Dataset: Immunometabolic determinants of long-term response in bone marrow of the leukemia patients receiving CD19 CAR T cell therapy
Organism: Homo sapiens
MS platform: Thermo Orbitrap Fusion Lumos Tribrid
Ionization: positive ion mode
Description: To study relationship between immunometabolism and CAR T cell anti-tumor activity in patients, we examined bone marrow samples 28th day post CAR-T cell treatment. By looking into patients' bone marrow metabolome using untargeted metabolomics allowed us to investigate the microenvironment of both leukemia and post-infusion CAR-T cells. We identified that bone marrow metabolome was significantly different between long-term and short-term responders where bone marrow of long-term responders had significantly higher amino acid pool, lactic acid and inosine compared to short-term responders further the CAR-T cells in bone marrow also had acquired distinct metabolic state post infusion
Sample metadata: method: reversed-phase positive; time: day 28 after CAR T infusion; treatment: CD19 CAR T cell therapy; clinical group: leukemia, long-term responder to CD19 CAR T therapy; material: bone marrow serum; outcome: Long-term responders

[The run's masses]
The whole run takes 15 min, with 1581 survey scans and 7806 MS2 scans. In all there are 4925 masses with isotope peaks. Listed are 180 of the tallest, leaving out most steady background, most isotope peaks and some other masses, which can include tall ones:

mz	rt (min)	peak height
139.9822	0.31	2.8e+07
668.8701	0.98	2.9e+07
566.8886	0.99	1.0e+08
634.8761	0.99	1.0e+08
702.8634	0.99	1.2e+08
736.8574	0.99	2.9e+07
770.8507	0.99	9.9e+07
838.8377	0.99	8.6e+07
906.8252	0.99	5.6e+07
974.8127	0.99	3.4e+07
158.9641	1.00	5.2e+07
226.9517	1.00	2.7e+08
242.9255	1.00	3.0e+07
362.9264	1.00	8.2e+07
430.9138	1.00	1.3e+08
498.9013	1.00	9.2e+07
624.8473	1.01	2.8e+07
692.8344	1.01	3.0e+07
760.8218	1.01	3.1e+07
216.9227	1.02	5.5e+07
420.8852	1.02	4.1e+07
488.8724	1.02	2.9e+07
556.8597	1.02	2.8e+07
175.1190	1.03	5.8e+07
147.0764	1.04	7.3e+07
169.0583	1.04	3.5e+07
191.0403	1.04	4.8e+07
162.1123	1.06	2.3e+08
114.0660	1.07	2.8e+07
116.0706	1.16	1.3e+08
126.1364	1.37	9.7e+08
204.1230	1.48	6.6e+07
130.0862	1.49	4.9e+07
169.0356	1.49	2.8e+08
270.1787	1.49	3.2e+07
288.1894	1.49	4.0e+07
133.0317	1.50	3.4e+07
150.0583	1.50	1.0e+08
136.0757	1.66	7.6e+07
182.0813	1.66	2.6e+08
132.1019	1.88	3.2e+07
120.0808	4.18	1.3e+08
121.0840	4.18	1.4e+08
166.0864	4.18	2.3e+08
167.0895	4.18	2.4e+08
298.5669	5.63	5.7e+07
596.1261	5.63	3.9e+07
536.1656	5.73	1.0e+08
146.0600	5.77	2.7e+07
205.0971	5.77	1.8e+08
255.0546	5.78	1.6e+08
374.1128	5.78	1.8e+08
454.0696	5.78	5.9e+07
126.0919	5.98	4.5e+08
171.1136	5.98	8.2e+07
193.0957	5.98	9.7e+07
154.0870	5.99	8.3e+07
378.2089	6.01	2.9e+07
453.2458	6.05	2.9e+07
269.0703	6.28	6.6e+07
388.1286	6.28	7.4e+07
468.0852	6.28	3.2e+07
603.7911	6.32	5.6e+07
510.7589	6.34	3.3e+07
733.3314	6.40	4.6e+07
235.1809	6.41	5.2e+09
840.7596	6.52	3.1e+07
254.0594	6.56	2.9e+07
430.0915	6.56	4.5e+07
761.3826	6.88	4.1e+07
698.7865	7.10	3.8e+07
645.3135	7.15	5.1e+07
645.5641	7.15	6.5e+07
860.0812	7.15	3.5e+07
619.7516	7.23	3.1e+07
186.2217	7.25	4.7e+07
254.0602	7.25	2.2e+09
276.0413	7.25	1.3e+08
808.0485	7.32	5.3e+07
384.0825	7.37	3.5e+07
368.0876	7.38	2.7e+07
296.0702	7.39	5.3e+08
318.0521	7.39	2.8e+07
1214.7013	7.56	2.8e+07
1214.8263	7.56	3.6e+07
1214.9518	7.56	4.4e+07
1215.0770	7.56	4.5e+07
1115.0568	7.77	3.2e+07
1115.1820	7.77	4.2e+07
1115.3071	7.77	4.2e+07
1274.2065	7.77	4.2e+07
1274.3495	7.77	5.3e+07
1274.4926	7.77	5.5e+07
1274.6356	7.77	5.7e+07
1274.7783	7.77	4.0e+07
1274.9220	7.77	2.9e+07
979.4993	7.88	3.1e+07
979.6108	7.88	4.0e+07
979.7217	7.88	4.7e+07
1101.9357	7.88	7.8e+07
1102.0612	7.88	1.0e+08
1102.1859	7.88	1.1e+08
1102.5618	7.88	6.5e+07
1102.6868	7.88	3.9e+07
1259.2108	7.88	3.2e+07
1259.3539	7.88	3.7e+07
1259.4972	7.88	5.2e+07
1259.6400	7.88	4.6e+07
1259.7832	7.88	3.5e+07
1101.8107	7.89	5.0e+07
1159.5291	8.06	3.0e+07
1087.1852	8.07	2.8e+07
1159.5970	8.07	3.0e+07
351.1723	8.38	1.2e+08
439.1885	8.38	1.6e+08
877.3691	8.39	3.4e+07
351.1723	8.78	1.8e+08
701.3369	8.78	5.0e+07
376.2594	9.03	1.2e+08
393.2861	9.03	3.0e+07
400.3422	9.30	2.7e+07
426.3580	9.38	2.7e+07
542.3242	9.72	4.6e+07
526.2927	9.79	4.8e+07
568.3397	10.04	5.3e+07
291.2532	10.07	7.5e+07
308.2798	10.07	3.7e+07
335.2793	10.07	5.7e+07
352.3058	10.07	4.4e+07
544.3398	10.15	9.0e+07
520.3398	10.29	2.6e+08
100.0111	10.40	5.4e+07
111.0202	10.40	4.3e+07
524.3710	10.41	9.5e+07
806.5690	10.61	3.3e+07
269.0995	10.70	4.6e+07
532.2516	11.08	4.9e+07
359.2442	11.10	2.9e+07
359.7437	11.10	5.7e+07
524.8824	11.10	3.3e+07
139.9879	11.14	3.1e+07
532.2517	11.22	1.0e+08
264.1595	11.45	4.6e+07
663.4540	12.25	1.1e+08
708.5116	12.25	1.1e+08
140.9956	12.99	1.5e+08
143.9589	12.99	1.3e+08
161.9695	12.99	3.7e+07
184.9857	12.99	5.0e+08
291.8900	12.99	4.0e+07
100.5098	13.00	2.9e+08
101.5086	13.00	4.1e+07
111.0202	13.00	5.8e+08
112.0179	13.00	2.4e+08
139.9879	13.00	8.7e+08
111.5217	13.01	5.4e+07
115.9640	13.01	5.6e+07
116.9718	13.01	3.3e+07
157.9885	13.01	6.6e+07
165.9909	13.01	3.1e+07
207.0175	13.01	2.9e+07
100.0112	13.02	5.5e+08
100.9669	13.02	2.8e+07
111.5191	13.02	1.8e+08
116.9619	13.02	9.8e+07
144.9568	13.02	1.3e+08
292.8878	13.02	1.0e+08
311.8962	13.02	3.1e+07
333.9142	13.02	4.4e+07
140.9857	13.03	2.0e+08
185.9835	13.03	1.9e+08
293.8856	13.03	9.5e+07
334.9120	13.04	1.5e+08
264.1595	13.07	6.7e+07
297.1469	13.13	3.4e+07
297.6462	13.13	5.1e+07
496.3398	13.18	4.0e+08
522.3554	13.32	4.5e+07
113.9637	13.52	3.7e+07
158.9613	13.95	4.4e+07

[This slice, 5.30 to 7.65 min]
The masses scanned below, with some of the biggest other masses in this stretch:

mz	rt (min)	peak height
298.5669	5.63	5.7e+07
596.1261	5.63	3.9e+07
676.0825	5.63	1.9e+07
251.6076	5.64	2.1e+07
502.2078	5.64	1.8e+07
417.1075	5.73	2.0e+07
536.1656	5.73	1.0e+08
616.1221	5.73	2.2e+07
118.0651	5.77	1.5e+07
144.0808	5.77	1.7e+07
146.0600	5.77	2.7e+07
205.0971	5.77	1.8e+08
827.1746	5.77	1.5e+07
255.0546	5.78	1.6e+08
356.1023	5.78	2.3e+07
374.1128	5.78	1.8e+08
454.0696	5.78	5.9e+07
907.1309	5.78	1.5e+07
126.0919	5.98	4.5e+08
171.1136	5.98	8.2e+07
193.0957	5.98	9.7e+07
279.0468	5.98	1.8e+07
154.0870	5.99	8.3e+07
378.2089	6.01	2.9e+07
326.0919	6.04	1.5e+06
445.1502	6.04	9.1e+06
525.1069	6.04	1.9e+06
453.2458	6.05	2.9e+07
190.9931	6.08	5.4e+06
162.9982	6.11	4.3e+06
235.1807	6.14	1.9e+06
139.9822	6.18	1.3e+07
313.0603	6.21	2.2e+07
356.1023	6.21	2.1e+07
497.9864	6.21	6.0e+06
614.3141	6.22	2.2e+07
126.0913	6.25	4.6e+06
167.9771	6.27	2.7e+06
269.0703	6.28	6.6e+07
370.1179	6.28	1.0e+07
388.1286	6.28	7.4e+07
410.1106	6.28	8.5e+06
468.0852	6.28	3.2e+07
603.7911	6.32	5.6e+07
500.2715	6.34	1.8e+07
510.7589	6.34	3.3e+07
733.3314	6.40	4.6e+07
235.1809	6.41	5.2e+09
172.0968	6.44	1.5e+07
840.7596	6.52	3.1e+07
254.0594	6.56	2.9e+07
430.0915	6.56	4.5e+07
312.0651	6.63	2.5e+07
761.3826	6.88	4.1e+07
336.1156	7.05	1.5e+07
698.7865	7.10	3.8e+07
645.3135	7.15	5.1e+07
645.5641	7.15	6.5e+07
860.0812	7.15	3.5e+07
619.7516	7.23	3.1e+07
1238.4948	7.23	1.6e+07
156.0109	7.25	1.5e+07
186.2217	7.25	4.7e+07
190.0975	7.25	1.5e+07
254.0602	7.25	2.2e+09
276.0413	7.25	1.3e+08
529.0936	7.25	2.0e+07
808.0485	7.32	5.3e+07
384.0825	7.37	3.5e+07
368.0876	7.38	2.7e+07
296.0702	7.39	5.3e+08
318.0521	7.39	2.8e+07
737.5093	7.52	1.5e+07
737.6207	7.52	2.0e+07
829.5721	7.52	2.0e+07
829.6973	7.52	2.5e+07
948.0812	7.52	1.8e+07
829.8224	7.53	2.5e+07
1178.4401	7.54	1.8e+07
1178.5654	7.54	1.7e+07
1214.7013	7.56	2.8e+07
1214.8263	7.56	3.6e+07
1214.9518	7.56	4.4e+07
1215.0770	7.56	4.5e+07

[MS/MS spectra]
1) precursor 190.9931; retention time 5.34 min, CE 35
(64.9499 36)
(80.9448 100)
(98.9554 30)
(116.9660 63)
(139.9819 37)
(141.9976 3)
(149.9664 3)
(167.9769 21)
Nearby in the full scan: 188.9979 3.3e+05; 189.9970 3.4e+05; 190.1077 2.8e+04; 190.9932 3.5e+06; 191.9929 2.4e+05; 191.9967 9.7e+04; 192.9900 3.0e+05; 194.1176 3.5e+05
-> Likely inorganic or metal-containing ion. Estimated probability 0.80.

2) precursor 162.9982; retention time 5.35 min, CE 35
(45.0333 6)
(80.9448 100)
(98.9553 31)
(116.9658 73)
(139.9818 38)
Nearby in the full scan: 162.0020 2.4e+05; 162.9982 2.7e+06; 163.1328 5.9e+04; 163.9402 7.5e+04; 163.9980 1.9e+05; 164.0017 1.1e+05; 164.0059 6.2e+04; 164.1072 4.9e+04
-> Likely inorganic or metal-containing ion. Estimated probability 0.80.

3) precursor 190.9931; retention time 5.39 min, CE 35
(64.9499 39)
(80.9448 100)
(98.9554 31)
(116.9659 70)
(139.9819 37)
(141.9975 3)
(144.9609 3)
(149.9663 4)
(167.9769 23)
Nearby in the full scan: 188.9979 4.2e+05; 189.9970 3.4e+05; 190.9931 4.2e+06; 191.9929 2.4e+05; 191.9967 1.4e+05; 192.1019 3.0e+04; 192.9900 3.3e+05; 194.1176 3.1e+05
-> Likely inorganic or metal-containing ion. Estimated probability 0.80.

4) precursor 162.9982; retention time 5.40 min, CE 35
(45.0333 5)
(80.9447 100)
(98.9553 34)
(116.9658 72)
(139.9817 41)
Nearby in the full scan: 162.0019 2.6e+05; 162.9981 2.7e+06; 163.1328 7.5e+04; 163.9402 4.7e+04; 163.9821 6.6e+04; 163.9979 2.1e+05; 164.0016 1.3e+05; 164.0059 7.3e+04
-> Likely inorganic or metal-containing ion. Estimated probability 0.80.

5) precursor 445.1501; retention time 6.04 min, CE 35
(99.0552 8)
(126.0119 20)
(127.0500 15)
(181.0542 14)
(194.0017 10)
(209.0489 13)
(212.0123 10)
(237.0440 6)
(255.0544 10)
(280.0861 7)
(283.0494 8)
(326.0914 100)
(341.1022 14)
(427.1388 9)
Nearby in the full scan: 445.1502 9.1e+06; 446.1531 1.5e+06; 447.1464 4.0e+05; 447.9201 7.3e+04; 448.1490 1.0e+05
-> No confident formula. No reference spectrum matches.

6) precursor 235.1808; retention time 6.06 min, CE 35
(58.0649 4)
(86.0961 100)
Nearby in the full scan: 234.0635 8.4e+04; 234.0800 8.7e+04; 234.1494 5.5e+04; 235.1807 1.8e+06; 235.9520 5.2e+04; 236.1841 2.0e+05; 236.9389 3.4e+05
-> C14H23N2O+; most likely C14H22N2O as [M+H]+. No structure assigned. Estimated probability 0.99.
Peak formulas, by exact mass:
86.0961 = C5H12N+

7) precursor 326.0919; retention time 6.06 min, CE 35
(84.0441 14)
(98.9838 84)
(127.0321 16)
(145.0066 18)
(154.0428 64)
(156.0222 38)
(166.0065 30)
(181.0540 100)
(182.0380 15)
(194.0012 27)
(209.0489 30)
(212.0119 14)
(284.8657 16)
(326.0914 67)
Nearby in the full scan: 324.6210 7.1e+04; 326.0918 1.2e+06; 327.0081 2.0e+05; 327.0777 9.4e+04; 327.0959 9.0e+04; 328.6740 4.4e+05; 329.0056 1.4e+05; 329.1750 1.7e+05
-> No confident formula. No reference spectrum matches.

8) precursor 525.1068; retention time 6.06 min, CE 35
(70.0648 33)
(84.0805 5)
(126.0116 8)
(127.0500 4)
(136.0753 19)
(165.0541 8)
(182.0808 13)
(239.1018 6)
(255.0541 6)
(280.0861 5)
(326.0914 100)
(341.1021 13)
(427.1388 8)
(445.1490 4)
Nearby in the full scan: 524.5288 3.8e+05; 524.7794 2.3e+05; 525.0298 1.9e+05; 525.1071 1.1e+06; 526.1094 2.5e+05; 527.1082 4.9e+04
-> No confident formula. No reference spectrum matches.

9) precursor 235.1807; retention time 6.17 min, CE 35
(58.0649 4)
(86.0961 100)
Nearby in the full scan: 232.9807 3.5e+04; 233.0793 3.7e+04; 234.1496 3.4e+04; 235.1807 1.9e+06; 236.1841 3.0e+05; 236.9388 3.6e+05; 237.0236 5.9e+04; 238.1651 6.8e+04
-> C14H23N2O+; most likely C14H22N2O as [M+H]+. No structure assigned. Estimated probability 0.99.
Peak formulas, by exact mass:
86.0961 = C5H12N+

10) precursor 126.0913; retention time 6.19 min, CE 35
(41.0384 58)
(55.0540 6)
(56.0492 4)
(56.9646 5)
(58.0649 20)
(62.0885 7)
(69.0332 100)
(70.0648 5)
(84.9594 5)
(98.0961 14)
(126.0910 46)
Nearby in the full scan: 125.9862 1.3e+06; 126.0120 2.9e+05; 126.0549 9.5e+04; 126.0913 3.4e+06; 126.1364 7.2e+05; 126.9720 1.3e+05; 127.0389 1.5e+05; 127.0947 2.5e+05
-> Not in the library, but it fragments like N-Vinyl-2-pyrrolidone (C=CN1CCCC1=O) offset by +14.0157 = +CH2. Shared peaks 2, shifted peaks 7. Likely C7H11NO, observed as [M+H]+. Most simply one more CH2 (methylated form or homolog), position undetermined. The formula is firmer than the structure.
Peak formulas, by exact mass:
41.0384 = C3H5+
55.0540 = C4H7+
56.0492 = C3H6N+
58.0649 = C3H8N+
69.0332 = C4H5O+
70.0648 = C4H8N+
98.0961 = C6H12N+
126.0910 = precursor

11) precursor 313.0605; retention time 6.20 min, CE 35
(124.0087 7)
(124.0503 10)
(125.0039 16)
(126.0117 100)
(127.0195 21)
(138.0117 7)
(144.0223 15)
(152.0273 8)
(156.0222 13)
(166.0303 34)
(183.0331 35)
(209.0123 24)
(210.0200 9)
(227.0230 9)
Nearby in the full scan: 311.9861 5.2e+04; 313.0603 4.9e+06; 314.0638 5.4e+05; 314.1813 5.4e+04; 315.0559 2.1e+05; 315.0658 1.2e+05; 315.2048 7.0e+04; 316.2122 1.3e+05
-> Ranked ion formulas (unconfirmed): C11H13N4O5S+ 0.55. The first would be C11H12N4O5S as [M+H]+. Assuming C11H13N4O5S+: peaks explained: 227.0230 C7H7N4O3S+, 209.0123 C7H5N4O2S+, 183.0331 C6H7N4OS+, 156.0222 C5H6N3OS+, 152.0273 C6H6N3S+, 144.0223 C4H6N3OS+, 138.0117 C5H4N3S+, 126.0117 C4H4N3S+, 124.0503 C5H6N3O+. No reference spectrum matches.

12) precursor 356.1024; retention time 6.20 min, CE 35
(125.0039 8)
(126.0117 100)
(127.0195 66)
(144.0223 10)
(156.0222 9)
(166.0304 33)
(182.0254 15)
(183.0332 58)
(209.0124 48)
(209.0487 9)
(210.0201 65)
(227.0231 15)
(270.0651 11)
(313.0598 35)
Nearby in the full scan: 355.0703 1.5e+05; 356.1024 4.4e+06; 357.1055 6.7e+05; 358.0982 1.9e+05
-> Tentatively CC1NC(=O)C1NC(=O)C(=NOC(C)(C)C(=O)O)c1csc(N)n1 (C13H17N5O5S, [M+H]+). Estimated probability 0.68.
Possible structures for C13H17N5O5S [M+H]+ (probability):
CC1NC(=O)C1NC(=O)C(=NOC(C)(C)C(=O)O)c1csc(N)n1 (68%)
other (32%)
Peak formulas, by exact mass:
126.0117 = C4H4N3S+
127.0195 = C4H5N3S+•
144.0223 = C4H6N3OS+
156.0222 = C5H6N3OS+
166.0304 = C6H6N4S+•
182.0254 = C6H6N4OS+•
183.0332 = C6H7N4OS+
209.0124 = C7H5N4O2S+
209.0487 = C8H9N4OS+
210.0201 = C7H6N4O2S+•
227.0231 = C7H7N4O3S+
270.0651 = C9H12N5O3S+
313.0598 = C11H13N4O5S+

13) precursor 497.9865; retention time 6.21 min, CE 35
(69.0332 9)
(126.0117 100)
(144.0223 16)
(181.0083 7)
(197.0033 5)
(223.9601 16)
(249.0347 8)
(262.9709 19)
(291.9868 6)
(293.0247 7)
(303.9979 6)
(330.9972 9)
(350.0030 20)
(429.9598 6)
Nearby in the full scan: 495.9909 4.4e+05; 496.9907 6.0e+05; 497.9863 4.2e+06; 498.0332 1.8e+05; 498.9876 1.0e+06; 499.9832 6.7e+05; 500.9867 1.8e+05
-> No confident formula. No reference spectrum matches.

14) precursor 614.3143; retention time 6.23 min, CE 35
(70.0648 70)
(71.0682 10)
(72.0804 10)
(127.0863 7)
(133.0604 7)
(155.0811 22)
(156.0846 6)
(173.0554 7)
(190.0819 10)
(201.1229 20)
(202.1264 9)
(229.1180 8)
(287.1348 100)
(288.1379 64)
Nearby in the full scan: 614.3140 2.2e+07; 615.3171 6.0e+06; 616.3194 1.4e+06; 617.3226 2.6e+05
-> Ion formula C26H44N7O10+; adduct and structure open. Estimated probability 0.98.
Peak formulas, by exact mass:
70.0648 = C4H8N+
72.0804 = C4H10N+
127.0863 = C6H11N2O+
133.0604 = C4H9N2O3+
155.0811 = C7H11N2O2+
173.0554 = C6H9N2O4+
190.0819 = C6H12N3O4+
201.1229 = C9H17N2O3+
287.1348 = C11H19N4O5+
288.1379 = C20H18NO+

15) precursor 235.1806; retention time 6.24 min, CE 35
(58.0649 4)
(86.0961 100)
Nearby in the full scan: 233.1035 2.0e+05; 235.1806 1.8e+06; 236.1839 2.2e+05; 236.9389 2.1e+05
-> C14H23N2O+; most likely C14H22N2O as [M+H]+. No structure assigned. Estimated probability 0.99.
Peak formulas, by exact mass:
86.0961 = C5H12N+

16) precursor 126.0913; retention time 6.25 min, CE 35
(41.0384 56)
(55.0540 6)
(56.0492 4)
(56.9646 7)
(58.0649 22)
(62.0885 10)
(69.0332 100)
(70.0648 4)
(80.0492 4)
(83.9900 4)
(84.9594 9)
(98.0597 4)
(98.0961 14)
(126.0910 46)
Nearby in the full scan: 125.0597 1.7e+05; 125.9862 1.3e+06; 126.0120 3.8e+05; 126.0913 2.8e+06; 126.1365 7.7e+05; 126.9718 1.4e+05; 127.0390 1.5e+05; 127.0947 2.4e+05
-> Ion formula C7H12NO+; adduct and structure open. Estimated probability 1.00.
Peak formulas, by exact mass:
41.0384 = C3H5+
55.0540 = C4H7+
58.0649 = C3H8N+
69.0332 = C4H5O+
70.0648 = C4H8N+
80.0492 = C5H6N+
98.0597 = C5H8NO+
98.0961 = C6H12N+
126.0910 = precursor

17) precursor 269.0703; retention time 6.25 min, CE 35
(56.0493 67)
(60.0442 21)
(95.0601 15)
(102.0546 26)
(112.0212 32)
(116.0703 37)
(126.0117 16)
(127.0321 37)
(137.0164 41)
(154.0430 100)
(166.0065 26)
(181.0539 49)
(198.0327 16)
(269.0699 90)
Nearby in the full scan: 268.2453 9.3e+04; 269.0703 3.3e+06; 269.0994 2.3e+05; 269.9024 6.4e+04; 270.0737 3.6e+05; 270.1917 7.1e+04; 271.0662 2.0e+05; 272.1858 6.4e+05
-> Ion formula C10H13N4O3S+; adduct and structure open. Estimated probability 0.96.
Peak formulas, by exact mass:
56.0493 = C3H6N+
60.0442 = C2H6NO+
95.0601 = C5H7N2+
102.0546 = C4H8NO2+
112.0212 = C5H6NS+
116.0703 = C5H10NO2+
126.0117 = C4H4N3S+
127.0321 = C5H7N2S+
137.0164 = C6H5N2S+
154.0430 = C6H8N3S+
166.0065 = C6H4N3OS+
181.0539 = C7H9N4S+
198.0327 = C7H8N3O2S+
269.0699 = precursor

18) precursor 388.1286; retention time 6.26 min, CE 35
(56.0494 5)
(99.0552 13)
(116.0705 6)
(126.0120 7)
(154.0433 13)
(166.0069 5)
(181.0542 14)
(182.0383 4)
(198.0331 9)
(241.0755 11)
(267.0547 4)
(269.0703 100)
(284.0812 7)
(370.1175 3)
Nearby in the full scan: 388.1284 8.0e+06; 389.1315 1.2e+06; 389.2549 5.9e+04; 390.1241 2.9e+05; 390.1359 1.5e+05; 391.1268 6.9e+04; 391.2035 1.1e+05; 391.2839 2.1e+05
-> C14H22N5O6S+; most likely C14H21N5O6S as [M+H]+. No structure assigned. Estimated probability 0.80.
Peak formulas, by exact mass:
56.0494 = C3H6N+
99.0552 = C4H7N2O+
116.0705 = C5H10NO2+
126.0120 = C4H4N3S+
154.0433 = C6H8N3S+
166.0069 = C6H4N3OS+
181.0542 = C7H9N4S+
182.0383 = C7H8N3OS+
198.0331 = C7H8N3O2S+
241.0755 = C9H13N4O2S+
267.0547 = C10H11N4O3S+
269.0703 = C10H13N4O3S+
284.0812 = C10H14N5O3S+

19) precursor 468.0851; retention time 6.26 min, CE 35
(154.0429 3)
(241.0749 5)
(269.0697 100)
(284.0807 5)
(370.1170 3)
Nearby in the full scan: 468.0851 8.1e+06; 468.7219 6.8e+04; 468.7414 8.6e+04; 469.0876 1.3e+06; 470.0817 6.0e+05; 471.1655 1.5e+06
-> Ranked ion formulas (unconfirmed): C23H19FN3O3S2+ 0.40. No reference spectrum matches.

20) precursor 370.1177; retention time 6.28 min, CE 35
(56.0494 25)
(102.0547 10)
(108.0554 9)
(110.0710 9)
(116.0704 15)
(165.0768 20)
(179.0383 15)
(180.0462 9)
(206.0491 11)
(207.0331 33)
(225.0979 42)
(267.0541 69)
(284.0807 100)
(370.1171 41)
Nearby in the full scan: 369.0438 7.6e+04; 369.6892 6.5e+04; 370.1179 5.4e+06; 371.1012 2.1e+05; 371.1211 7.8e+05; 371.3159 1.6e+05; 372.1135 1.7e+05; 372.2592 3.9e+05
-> Elutes with scan 18, and together they fit one molecule, C14H21N5O6S, as [M+H]+ there and [M+H-H2O]+ here. That would make the ion C14H20N5O5S+.
Peak formulas, by exact mass:
56.0494 = C3H6N+
102.0547 = C4H8NO2+
108.0554 = C5H6N3+
110.0710 = C5H8N3+
116.0704 = C5H10NO2+
165.0768 = C7H9N4O+
179.0383 = C7H7N4S+
206.0491 = C8H8N5S+
207.0331 = C8H7N4OS+
225.0979 = C9H13N4O3+
267.0541 = C10H11N4O3S+
284.0807 = C10H14N5O3S+
370.1171 = precursor

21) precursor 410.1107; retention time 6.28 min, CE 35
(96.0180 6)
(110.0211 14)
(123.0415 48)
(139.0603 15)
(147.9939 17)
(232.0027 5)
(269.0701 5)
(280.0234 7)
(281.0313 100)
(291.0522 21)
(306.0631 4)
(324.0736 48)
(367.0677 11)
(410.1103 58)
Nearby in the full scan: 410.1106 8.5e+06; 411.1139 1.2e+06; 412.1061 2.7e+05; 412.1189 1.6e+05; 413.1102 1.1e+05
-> Appears at about the same time as scan 18, and the two masses fit one molecule, C14H21N5O6S, as [M+H]+ there and [M+Na]+ here. So this ion is probably C14H21N5NaO6S+.
Peak formulas, by exact mass:
110.0211 = C3H5NNaO2+
123.0415 = C5H8NaO2+
147.9939 = C4H3N3NaS+
232.0027 = C9H7NNaO3S+
269.0701 = C10H13N4O3S+
280.0234 = C10H11NNaO5S+
281.0313 = C8H10N4NaO4S+
291.0522 = C10H12N4NaO3S+
306.0631 = C10H13N5NaO3S+
324.0736 = C10H15N5NaO4S+
367.0677 = C12H16N4NaO6S+
410.1103 = precursor

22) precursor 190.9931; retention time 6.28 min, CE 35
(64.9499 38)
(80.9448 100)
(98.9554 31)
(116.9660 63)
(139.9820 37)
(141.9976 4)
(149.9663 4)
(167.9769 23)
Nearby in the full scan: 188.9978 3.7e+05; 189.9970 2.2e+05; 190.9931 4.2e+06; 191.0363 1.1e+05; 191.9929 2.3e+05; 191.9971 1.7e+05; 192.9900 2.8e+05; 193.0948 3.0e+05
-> Likely inorganic or metal-containing ion. Estimated probability 0.80.

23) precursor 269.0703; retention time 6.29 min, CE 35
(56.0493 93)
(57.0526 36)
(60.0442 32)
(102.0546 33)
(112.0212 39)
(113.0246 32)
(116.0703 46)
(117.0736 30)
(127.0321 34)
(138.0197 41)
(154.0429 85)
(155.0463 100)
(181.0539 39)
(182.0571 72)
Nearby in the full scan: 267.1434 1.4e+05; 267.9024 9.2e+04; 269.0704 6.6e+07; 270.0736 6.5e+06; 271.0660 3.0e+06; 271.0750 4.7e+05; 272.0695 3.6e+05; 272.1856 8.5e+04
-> Elutes with scan 18, whose fragments include this mass, so it may be a piece broken off in the ion source. Going by this scan only: C10H13N4O3S+; most likely C10H12N4O3S as [M+H]+. No structure assigned. A better scan would help confirm this. Estimated probability 0.90.
Peak formulas, by exact mass:
56.0493 = C3H6N+
60.0442 = C2H6NO+
102.0546 = C4H8NO2+
112.0212 = C5H6NS+
116.0703 = C5H10NO2+
127.0321 = C5H7N2S+
154.0429 = C6H8N3S+
181.0539 = C7H9N4S+

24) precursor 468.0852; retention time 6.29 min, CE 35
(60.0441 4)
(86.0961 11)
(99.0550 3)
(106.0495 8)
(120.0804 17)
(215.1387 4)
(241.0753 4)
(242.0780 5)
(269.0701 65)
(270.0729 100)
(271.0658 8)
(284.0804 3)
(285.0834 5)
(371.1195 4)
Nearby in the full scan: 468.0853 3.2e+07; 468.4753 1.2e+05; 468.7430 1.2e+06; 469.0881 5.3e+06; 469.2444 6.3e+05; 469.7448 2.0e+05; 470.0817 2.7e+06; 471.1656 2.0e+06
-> No confident formula. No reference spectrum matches.

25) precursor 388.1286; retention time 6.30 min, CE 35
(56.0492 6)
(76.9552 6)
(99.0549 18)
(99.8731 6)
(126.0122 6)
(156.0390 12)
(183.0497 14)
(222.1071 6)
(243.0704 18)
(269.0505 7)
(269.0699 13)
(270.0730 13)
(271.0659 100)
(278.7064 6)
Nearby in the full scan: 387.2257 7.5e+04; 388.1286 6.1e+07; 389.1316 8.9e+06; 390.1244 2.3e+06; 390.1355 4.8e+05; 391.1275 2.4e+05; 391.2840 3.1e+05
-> C14H22N5O6S+; most likely C14H21N5O6S as [M+H]+. No structure assigned. A better scan would help confirm this. Estimated probability 0.75.
Peak formulas, by exact mass:
56.0492 = C3H6N+
99.0549 = C4H7N2O+
126.0122 = C4H4N3S+
156.0390 = C5H6N3O3+
183.0497 = C6H7N4O3+
222.1071 = C7H16N3O5+
269.0505 = C9H9N4O6+
269.0699 = C10H13N4O3S+
270.0730 = C13H10N4O3+•
271.0659 = C9H11N4O6+

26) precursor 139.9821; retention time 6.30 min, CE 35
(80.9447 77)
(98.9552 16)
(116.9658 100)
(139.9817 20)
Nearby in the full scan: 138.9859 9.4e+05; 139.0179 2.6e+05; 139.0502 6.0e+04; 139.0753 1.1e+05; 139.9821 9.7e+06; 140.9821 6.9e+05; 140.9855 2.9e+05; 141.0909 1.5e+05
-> Likely inorganic or metal-containing ion. Estimated probability 0.80.

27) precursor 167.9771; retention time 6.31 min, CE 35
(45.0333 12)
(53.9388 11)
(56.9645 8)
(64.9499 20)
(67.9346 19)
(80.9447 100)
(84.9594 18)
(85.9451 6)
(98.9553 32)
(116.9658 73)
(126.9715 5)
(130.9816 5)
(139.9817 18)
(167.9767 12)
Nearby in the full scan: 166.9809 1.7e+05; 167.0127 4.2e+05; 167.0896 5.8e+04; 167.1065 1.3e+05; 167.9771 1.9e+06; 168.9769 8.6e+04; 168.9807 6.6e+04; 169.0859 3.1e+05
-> Likely inorganic or metal-containing ion. Estimated probability 0.80.

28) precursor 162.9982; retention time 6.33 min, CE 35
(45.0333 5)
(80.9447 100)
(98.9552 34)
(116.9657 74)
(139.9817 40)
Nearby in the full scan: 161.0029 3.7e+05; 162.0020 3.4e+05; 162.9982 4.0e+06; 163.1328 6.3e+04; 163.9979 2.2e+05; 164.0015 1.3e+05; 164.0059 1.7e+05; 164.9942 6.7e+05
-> Likely inorganic or metal-containing ion. Estimated probability 0.80.

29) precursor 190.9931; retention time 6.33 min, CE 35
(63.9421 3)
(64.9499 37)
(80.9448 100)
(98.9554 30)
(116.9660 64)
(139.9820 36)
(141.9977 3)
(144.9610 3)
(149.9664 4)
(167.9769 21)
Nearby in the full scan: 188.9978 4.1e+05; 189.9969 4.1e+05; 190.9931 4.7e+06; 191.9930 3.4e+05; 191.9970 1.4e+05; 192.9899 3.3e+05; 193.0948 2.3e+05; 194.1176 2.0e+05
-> Likely inorganic or metal-containing ion. Estimated probability 0.80.

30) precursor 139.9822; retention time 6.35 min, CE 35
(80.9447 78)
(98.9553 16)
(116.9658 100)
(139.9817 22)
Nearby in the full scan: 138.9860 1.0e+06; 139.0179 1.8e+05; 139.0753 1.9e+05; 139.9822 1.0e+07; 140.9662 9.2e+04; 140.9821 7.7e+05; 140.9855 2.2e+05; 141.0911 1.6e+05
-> Likely inorganic or metal-containing ion. Estimated probability 0.80.

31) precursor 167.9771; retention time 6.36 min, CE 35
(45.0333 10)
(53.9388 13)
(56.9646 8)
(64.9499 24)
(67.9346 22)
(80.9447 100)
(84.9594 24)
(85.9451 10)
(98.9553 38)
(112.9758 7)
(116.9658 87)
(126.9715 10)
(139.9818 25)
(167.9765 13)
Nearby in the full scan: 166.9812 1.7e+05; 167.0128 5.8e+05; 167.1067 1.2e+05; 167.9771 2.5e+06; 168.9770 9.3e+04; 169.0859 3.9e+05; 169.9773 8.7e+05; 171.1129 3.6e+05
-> Likely inorganic or metal-containing ion. Estimated probability 0.80.

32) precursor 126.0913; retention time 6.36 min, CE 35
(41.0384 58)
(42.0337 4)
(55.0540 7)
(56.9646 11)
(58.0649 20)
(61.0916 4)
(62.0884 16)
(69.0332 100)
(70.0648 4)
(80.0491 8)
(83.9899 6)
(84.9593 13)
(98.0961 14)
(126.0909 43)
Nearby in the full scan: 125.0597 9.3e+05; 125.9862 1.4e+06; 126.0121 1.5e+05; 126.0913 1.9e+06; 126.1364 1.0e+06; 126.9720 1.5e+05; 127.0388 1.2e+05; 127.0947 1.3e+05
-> Ion formula C7H12NO+; adduct and structure open. Estimated probability 1.00.
Peak formulas, by exact mass:
41.0384 = C3H5+
42.0337 = C2H4N+
55.0540 = C4H7+
58.0649 = C3H8N+
69.0332 = C4H5O+
70.0648 = C4H8N+
80.0491 = C5H6N+
98.0961 = C6H12N+
126.0909 = precursor

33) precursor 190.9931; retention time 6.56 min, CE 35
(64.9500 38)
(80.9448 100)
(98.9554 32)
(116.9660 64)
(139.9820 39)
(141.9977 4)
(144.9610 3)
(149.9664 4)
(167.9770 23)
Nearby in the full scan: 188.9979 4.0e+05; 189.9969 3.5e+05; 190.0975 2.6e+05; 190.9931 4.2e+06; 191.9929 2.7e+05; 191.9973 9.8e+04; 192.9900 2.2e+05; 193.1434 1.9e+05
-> Likely inorganic or metal-containing ion. Estimated probability 0.80.

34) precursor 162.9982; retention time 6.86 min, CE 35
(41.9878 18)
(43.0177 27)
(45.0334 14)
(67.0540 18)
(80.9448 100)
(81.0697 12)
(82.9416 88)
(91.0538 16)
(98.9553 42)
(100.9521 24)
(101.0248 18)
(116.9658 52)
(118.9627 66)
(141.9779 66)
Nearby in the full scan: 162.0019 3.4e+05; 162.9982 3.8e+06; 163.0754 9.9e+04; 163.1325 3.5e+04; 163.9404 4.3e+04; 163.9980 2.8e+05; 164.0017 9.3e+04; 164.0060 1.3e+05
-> Likely inorganic or metal-containing ion. Estimated probability 0.80.

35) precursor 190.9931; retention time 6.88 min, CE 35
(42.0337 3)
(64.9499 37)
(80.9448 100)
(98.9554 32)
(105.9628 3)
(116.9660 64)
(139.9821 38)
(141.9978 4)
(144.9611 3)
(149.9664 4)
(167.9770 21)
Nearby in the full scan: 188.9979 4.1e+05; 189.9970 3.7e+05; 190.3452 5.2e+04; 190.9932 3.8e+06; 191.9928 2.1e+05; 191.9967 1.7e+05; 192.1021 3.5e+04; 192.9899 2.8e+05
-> Likely inorganic or metal-containing ion. Estimated probability 0.80.

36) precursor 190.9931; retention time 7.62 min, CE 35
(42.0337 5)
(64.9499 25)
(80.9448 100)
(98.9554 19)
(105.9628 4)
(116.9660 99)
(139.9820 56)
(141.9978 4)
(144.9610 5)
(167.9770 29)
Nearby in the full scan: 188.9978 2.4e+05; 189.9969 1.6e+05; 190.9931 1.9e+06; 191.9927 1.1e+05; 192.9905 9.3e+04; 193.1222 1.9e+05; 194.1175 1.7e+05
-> Likely inorganic or metal-containing ion. Estimated probability 0.80.

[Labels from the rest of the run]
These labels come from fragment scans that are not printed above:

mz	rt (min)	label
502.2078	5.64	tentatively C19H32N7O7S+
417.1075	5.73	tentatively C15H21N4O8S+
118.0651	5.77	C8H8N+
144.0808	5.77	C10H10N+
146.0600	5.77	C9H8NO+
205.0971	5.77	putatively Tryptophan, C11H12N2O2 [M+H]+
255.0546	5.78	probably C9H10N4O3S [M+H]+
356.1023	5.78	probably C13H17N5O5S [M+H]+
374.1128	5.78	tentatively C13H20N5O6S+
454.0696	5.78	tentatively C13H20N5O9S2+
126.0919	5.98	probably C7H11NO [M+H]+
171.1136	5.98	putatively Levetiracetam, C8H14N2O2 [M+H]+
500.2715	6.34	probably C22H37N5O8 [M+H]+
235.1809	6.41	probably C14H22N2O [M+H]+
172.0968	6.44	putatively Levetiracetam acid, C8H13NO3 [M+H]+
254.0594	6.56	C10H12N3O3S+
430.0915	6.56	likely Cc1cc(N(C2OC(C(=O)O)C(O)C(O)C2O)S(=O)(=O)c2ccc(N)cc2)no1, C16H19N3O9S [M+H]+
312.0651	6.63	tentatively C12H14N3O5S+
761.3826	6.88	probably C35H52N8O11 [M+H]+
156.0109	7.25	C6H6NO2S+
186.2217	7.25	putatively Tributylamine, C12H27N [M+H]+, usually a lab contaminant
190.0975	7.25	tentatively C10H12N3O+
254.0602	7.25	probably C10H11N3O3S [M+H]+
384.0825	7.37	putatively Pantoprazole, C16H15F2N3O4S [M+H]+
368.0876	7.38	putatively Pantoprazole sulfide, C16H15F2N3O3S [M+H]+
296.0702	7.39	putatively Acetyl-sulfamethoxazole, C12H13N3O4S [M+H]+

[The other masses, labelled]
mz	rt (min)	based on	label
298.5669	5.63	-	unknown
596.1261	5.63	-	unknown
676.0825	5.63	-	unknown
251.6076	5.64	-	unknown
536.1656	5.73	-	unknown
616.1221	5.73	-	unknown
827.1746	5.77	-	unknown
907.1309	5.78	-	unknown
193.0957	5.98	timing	probably [M+Na]+ of the molecule that gives 171.1136 (putatively Levetiracetam)
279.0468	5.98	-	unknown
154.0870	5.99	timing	probably [M+H-NH3]+ of the molecule that gives 171.1136 (putatively Levetiracetam)
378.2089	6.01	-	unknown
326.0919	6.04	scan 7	unknown
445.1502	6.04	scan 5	unknown
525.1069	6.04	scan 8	unknown
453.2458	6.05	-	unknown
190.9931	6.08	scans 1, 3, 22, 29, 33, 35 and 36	probably an inorganic or metal-containing ion
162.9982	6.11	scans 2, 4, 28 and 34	probably an inorganic or metal-containing ion
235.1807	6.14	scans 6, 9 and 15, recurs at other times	probably C14H22N2O [M+H]+ (perhaps background, or a peak's tail)
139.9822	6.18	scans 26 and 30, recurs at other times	probably an inorganic or metal-containing ion (perhaps background, or a peak's tail)
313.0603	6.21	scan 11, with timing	probably an in-source fragment of the molecule that gives 356.1023 (C13H17N5O5S)
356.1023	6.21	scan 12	tentatively CC1NC(=O)C1NC(=O)C(=NOC(C)(C)C(=O)O)c1csc(N)n1, C13H17N5O5S [M+H]+
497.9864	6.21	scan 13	unknown
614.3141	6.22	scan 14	C26H44N7O10+
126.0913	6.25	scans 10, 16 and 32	probably C7H11NO [M+H]+
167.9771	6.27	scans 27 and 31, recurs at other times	probably an inorganic or metal-containing ion (perhaps background, or a peak's tail)
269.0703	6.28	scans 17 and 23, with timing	C10H13N4O3S+, probably an in-source fragment of the molecule that gives 388.1286 (C14H21N5O6S)
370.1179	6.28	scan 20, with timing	probably [M+H-H2O]+ of the molecule that gives 388.1286 (C14H21N5O6S)
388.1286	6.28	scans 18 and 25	probably C14H21N5O6S [M+H]+
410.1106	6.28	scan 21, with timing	probably [M+Na]+ of the molecule that gives 388.1286 (C14H21N5O6S)
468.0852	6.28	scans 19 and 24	unknown
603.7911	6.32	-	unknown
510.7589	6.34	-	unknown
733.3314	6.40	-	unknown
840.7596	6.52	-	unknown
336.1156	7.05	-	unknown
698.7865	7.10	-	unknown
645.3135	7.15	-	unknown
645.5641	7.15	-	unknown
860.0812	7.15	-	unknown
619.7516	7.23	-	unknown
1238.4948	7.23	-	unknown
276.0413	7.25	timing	probably [M+Na]+ of the molecule that gives 254.0602 (C10H11N3O3S)
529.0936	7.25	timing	probably [2M+Na]+ of the molecule that gives 254.0602 (C10H11N3O3S)
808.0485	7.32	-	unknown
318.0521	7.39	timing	probably [M+Na]+ of the molecule that gives 296.0702 (putatively Acetyl-sulfamethoxazole)
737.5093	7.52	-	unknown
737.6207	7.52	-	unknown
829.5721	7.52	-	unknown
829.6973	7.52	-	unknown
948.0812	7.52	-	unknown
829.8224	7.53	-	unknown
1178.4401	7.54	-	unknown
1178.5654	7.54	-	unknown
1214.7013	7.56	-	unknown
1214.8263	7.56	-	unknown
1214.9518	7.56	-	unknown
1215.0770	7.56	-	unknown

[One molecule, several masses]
- At 5.98 min, 3 masses probably come from one molecule, putatively Levetiracetam (C8H14N2O2): 171.1136 [M+H]+, 193.0957 [M+Na]+ and 154.0870 [M+H-NH3]+.
- At 6.21 min, 2 masses probably come from one molecule, tentatively CC1NC(=O)C1NC(=O)C(=NOC(C)(C)C(=O)O)c1csc(N)n1 (C13H17N5O5S): 356.1023 [M+H]+ and 313.0603 fragment.
- At 6.28 min, 4 masses probably come from one molecule, C14H21N5O6S: 388.1286 [M+H]+, 410.1106 [M+Na]+, 370.1179 [M+H-H2O]+ and 269.0703 fragment.
- At 7.25 min, 3 masses probably come from one molecule, C10H11N3O3S: 254.0602 [M+H]+, 276.0413 [M+Na]+ and 529.0936 [2M+Na]+.
- At 7.39 min, 2 masses probably come from one molecule, putatively Acetyl-sulfamethoxazole (C12H13N3O4S): 296.0702 [M+H]+ and 318.0521 [M+Na]+.